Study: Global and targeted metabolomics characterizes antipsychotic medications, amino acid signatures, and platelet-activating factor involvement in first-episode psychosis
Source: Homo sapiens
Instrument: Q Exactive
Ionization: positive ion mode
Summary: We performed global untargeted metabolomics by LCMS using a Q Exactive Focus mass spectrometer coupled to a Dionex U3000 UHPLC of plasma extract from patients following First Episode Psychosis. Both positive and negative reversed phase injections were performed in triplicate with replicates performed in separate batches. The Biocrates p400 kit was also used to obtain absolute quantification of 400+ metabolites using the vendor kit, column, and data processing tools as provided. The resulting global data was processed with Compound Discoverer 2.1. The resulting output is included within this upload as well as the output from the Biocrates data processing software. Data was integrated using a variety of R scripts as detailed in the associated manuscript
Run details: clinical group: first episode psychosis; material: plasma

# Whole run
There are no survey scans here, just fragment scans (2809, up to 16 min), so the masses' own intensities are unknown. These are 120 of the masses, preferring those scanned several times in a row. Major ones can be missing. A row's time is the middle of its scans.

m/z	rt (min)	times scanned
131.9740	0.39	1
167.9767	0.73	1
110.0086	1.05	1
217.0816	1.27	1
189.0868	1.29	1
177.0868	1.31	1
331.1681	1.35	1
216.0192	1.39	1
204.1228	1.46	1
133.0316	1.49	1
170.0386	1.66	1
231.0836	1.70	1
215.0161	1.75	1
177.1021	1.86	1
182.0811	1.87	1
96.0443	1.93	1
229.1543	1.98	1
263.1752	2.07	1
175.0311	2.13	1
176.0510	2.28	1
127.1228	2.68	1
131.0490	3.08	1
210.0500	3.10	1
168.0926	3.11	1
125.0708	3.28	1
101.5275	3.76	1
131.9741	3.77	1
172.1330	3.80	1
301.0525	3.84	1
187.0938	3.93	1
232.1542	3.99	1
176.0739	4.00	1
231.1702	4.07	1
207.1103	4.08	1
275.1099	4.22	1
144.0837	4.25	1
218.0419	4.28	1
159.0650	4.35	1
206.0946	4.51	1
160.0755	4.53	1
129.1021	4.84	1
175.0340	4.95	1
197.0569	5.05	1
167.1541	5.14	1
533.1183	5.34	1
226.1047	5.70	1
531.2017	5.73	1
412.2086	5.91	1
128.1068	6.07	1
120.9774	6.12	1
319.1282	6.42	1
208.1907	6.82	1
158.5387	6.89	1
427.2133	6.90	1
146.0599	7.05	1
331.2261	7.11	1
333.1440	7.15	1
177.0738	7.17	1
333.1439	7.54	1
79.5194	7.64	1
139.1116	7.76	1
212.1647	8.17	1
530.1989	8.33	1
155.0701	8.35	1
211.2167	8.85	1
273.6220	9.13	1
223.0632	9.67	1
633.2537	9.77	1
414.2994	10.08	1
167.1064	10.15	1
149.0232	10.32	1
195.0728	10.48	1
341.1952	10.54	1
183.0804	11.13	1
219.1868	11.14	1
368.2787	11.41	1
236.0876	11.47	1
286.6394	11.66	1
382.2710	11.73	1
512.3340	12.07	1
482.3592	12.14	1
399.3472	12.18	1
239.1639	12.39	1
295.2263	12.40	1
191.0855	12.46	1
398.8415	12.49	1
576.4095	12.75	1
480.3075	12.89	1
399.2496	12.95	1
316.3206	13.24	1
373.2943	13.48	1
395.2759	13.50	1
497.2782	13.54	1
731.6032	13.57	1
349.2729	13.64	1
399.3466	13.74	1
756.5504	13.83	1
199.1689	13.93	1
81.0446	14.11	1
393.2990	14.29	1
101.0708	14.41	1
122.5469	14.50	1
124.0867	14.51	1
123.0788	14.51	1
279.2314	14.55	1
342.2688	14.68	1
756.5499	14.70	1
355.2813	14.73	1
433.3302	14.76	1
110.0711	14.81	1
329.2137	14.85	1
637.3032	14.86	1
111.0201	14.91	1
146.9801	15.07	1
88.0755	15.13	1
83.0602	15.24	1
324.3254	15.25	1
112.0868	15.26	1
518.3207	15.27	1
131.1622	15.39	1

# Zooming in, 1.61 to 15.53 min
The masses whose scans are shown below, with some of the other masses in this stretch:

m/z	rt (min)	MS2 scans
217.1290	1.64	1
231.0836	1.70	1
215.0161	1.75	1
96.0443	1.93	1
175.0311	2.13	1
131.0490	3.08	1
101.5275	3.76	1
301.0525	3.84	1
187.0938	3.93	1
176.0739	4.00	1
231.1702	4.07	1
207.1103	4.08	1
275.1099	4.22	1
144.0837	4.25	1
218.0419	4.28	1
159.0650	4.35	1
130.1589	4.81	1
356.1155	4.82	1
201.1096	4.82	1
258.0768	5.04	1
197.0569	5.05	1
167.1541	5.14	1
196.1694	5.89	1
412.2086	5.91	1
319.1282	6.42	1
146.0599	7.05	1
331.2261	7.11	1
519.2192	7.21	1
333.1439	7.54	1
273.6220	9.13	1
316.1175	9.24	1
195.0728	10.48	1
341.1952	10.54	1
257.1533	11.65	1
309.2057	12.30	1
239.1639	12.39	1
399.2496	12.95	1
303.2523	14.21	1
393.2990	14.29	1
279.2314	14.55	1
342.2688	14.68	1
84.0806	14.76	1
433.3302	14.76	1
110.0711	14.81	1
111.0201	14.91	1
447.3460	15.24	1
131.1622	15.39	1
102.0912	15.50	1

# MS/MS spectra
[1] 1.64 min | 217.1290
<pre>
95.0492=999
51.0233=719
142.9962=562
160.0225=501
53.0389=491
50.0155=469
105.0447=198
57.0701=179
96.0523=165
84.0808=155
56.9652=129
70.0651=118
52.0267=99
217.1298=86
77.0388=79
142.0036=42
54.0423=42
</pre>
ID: Fragments with one fitting formula: 84.0808 C5H10N+, 70.0651 C4H8N+. Often a marker: 84.0808 (lysine or pipecolate immonium); isomers are possible.

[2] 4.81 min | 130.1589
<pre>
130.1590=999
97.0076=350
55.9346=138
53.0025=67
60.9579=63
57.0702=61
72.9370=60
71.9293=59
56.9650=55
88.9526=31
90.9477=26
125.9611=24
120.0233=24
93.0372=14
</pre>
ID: Ion formula probably C8H20N+. This scan alone may not settle the call.

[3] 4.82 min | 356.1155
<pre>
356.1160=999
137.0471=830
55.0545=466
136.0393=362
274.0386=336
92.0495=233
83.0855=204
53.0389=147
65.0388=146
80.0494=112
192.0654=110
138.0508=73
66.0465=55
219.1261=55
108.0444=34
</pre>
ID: Candidate ion formulas, none certain: C19H19ClN3O2+, score 0.49; C16H22NO6S+, score 0.45. Fragments with one fitting formula: 92.0495 C6H6N+, 83.0855 C6H11+, 80.0494 C5H6N+, 65.0388 C5H5+, 55.0545 C4H7+, 53.0389 C4H5+.

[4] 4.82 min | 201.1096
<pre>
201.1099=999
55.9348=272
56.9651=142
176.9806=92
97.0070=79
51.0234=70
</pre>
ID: Likely inorganic or metal-containing ion. This scan alone may not settle the call.

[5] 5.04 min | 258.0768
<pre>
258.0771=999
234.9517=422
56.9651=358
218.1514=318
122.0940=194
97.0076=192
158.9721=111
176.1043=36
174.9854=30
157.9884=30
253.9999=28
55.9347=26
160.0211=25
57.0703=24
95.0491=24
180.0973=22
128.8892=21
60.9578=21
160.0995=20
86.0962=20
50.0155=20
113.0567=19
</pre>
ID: Fragments with one fitting formula: 95.0491 C6H7O+, 57.0703 C4H9+.

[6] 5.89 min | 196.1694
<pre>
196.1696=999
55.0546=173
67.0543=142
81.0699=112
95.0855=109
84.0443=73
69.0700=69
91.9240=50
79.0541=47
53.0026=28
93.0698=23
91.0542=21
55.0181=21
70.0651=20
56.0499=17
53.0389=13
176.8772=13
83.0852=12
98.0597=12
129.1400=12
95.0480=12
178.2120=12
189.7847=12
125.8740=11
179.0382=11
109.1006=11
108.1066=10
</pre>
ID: Ion C12H22NO+, likely [M+H]+ of C12H21NO; structure open.
Ranked candidates for C12H21NO [M+H]+: 0.16 5-[(E)-oct-1-enyl]pyrrolidin-2-one, CCCCCCC=CC1CCC(=O)N1; 0.84 other
Annotated peaks: 53.0026: C3HO+ (loss of C9H21N); 53.0389: C4H5+ (loss of C8H17NO); 55.0181: C3H3O+ (loss of C9H19N); 55.0546: C4H7+ (loss of C8H15NO); 56.0499: C3H6N+ (loss of C9H16O); 67.0543: C5H7+ (loss of C7H15NO); 69.0700: C5H9+ (loss of C7H13NO); 70.0651: C4H8N+ (loss of C8H14O); 79.0541: C6H7+ (loss of C6H15NO); 81.0699: C6H9+ (loss of C6H13NO); 83.0852: C6H11+ (loss of C6H11NO); 84.0443: C4H6NO+ (loss of C8H16); 91.0542: C7H7+; 93.0698: C7H9+ (loss of C5H13NO); 95.0855: C7H11+ (loss of C5H11NO); 98.0597: C5H8NO+ (loss of C7H14); 109.1006: C8H13+ (loss of C4H9NO); 196.1696: C12H22NO+ (precursor)

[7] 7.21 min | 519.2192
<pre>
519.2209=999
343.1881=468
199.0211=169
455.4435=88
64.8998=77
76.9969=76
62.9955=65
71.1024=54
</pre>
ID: Ion formula probably C25H36NaO10+.
Annotated peaks: 199.0211: C6H8NaO6+; 343.1881: C19H28NaO4+ (loss of C6H8O6); 519.2209: C25H36NaO10+ (precursor)

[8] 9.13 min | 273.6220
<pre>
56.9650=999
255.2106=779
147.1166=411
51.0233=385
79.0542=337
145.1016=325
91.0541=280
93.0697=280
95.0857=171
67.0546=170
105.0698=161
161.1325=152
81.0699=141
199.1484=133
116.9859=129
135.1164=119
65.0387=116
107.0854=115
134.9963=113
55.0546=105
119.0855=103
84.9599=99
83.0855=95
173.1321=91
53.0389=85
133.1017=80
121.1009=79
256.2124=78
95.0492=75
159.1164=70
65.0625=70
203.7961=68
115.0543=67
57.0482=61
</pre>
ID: Fragments with one fitting formula: 67.0546 C5H7+, 65.0387 C5H5+, 55.0546 C4H7+, 53.0389 C4H5+, 51.0233 C4H3+.

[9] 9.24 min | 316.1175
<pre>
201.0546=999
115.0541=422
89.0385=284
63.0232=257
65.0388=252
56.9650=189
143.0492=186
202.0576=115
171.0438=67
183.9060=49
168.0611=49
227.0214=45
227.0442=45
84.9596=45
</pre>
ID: The ion is C17H18NO5+.
Annotated peaks: 63.0232: C5H3+; 65.0388: C5H5+; 89.0385: C7H5+; 115.0541: C9H7+; 143.0492: C10H7O+ (loss of C7H11NO4); 171.0438: C11H7O2+ (loss of C6H11NO3); 201.0546: C12H9O3+ (loss of C5H9NO2)

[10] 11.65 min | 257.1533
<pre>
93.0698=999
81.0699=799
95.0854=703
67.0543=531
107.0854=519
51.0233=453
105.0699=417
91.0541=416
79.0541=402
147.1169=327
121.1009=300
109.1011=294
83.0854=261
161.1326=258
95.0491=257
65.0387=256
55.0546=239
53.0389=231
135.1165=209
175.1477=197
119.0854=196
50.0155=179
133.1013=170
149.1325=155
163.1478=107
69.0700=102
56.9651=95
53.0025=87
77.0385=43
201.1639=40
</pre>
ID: Ion formula probably C17H21O2+.
Annotated peaks: 50.0155: C4H2+•; 51.0233: C4H3+; 53.0025: C3HO+; 53.0389: C4H5+; 55.0546: C4H7+; 65.0387: C5H5+ (loss of C12H16O2); 67.0543: C5H7+ (loss of C12H14O2); 69.0700: C5H9+ (loss of C12H12O2); 77.0385: C6H5+ (loss of C11H16O2); 79.0541: C6H7+ (loss of C11H14O2); 81.0699: C6H9+ (loss of C11H12O2); 83.0854: C6H11+ (loss of C11H10O2); 91.0541: C7H7+ (loss of C10H14O2); 93.0698: C7H9+ (loss of C10H12O2); 95.0491: C6H7O+ (loss of C11H14O); 95.0854: C7H11+ (loss of C10H10O2); 105.0699: C8H9+ (loss of C9H12O2); 107.0854: C8H11+ (loss of C9H10O2); 109.1011: C8H13+ (loss of C9H8O2); 119.0854: C9H11+ (loss of C8H10O2); 121.1009: C9H13+ (loss of C8H8O2); 133.1013: C10H13+ (loss of C7H8O2); 135.1165: C10H15+ (loss of C7H6O2); 147.1169: C11H15+ (loss of C6H6O2); 149.1325: C11H17+ (loss of C6H4O2); 161.1326: C12H17+ (loss of C5H4O2); 175.1477: C13H19+ (loss of C4H2O2); 201.1639: C15H21+ (loss of C2O2)

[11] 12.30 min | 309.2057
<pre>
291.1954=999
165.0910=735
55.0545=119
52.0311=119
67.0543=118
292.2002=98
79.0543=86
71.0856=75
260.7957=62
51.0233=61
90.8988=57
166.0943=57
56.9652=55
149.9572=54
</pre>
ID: Ion C18H29O4+, likely [M+H]+ of C18H28O4; structure open.
Annotated peaks: 51.0233: C4H3+; 55.0545: C4H7+; 67.0543: C5H7+; 71.0856: C5H11+; 79.0543: C6H7+; 165.0910: C10H13O2+ (loss of C8H16O2); 291.1954: C18H27O3+ (loss of H2O)

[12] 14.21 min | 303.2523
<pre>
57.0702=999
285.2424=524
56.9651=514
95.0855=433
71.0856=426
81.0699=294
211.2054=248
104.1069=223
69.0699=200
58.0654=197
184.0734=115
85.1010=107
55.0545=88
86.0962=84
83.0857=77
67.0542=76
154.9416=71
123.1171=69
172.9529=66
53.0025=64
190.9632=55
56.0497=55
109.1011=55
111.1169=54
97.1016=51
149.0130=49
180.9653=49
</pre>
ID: Ion C17H35O4+, likely [M+H]+ of C17H34O4; structure open.
Annotated peaks: 53.0025: C3HO+; 55.0545: C4H7+; 57.0702: C4H9+; 67.0542: C5H7+; 69.0699: C5H9+; 71.0856: C5H11+; 81.0699: C6H9+; 83.0857: C6H11+; 85.1010: C6H13+; 95.0855: C7H11+; 97.1016: C7H13+; 109.1011: C8H13+; 111.1169: C8H15+ (loss of C9H20O4); 123.1171: C9H15+; 211.2054: C14H27O+ (loss of C3H8O3); 285.2424: C17H33O3+ (loss of H2O)

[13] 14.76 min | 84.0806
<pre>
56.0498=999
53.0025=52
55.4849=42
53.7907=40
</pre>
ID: Ion formula probably C5H10N+.
Annotated peaks: 56.0498: C3H6N+ (loss of C2H4)

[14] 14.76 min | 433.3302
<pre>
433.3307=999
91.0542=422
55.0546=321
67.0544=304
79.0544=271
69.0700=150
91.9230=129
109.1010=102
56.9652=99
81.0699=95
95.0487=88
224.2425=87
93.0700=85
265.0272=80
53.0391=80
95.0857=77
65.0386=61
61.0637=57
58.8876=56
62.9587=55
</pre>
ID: The ion is C27H45O4+.
Ranked candidates for C27H44O4 [M+H]+: 0.06 Gitogenin, CC1CCC2(OC1)OC1CC3C4CCC5CC(O)C(O)CC5(C)C4CCC3(C)C1C2C; 0.94 other
Annotated peaks: 53.0391: C4H5+; 55.0546: C4H7+; 65.0386: C5H5+; 67.0544: C5H7+; 69.0700: C5H9+; 79.0544: C6H7+; 81.0699: C6H9+; 91.0542: C7H7+; 93.0700: C7H9+; 95.0487: C6H7O+; 95.0857: C7H11+; 109.1010: C8H13+; 433.3307: C27H45O4+ (precursor)

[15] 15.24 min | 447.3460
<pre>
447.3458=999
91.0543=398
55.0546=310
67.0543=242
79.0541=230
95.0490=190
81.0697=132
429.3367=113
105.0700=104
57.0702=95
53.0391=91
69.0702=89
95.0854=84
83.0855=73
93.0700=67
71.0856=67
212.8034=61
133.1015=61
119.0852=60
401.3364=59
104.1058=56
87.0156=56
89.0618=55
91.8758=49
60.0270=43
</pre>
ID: The ion is C28H47O4+.
Annotated peaks: 53.0391: C4H5+; 55.0546: C4H7+; 57.0702: C4H9+; 67.0543: C5H7+; 69.0702: C5H9+; 71.0856: C5H11+; 79.0541: C6H7+; 81.0697: C6H9+; 83.0855: C6H11+; 91.0543: C7H7+; 93.0700: C7H9+; 95.0490: C6H7O+; 95.0854: C7H11+; 105.0700: C8H9+; 119.0852: C9H11+; 133.1015: C10H13+; 429.3367: C28H45O3+ (loss of H2O); 447.3458: C28H47O4+ (precursor)

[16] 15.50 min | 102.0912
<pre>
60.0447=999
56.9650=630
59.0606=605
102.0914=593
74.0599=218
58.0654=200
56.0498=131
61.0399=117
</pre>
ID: The ion is C5H12NO+.
Annotated peaks: 56.0498: C3H6N+ (loss of C2H6O); 58.0654: C3H8N+ (loss of C2H4O); 60.0447: C2H6NO+ (loss of C3H6); 74.0599: C3H8NO+ (loss of C2H4); 102.0914: C5H12NO+ (precursor)

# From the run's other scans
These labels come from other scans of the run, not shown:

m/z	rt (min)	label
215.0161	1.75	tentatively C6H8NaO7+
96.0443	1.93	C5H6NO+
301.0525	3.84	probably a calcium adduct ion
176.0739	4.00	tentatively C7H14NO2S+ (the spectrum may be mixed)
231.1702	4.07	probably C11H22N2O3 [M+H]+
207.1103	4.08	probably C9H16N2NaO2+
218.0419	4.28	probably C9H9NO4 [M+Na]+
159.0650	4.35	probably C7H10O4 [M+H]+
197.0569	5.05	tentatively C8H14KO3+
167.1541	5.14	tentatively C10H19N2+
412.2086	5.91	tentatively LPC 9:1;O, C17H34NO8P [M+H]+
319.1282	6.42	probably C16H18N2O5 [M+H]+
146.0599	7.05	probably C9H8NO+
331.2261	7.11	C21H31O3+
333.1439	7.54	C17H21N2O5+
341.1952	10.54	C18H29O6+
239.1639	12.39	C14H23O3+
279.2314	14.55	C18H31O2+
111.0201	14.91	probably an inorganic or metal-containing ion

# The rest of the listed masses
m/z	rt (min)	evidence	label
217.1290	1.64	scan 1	unlabelled
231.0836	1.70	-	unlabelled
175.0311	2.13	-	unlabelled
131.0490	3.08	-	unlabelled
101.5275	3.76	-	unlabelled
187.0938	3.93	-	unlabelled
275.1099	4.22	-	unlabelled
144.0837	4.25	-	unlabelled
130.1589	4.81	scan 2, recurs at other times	tentatively C8H20N+ (perhaps background, or a peak's tail)
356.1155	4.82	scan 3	unlabelled
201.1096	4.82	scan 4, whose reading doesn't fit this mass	unlabelled
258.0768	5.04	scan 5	unlabelled
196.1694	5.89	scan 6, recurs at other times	probably C12H21NO [M+H]+ (perhaps background, or a peak's tail)
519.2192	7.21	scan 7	tentatively C25H36NaO10+
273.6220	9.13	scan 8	unlabelled
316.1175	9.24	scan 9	C17H18NO5+
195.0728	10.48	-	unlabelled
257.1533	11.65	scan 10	tentatively C17H21O2+
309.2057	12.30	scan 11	probably C18H28O4 [M+H]+
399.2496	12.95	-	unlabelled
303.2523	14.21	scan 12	probably C17H34O4 [M+H]+
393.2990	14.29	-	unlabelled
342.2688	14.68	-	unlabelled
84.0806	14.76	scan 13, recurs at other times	tentatively C5H10N+ (perhaps background, or a peak's tail)
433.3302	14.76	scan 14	C27H45O4+
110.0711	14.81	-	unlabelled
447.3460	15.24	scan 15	C28H47O4+
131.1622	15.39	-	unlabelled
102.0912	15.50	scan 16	C5H12NO+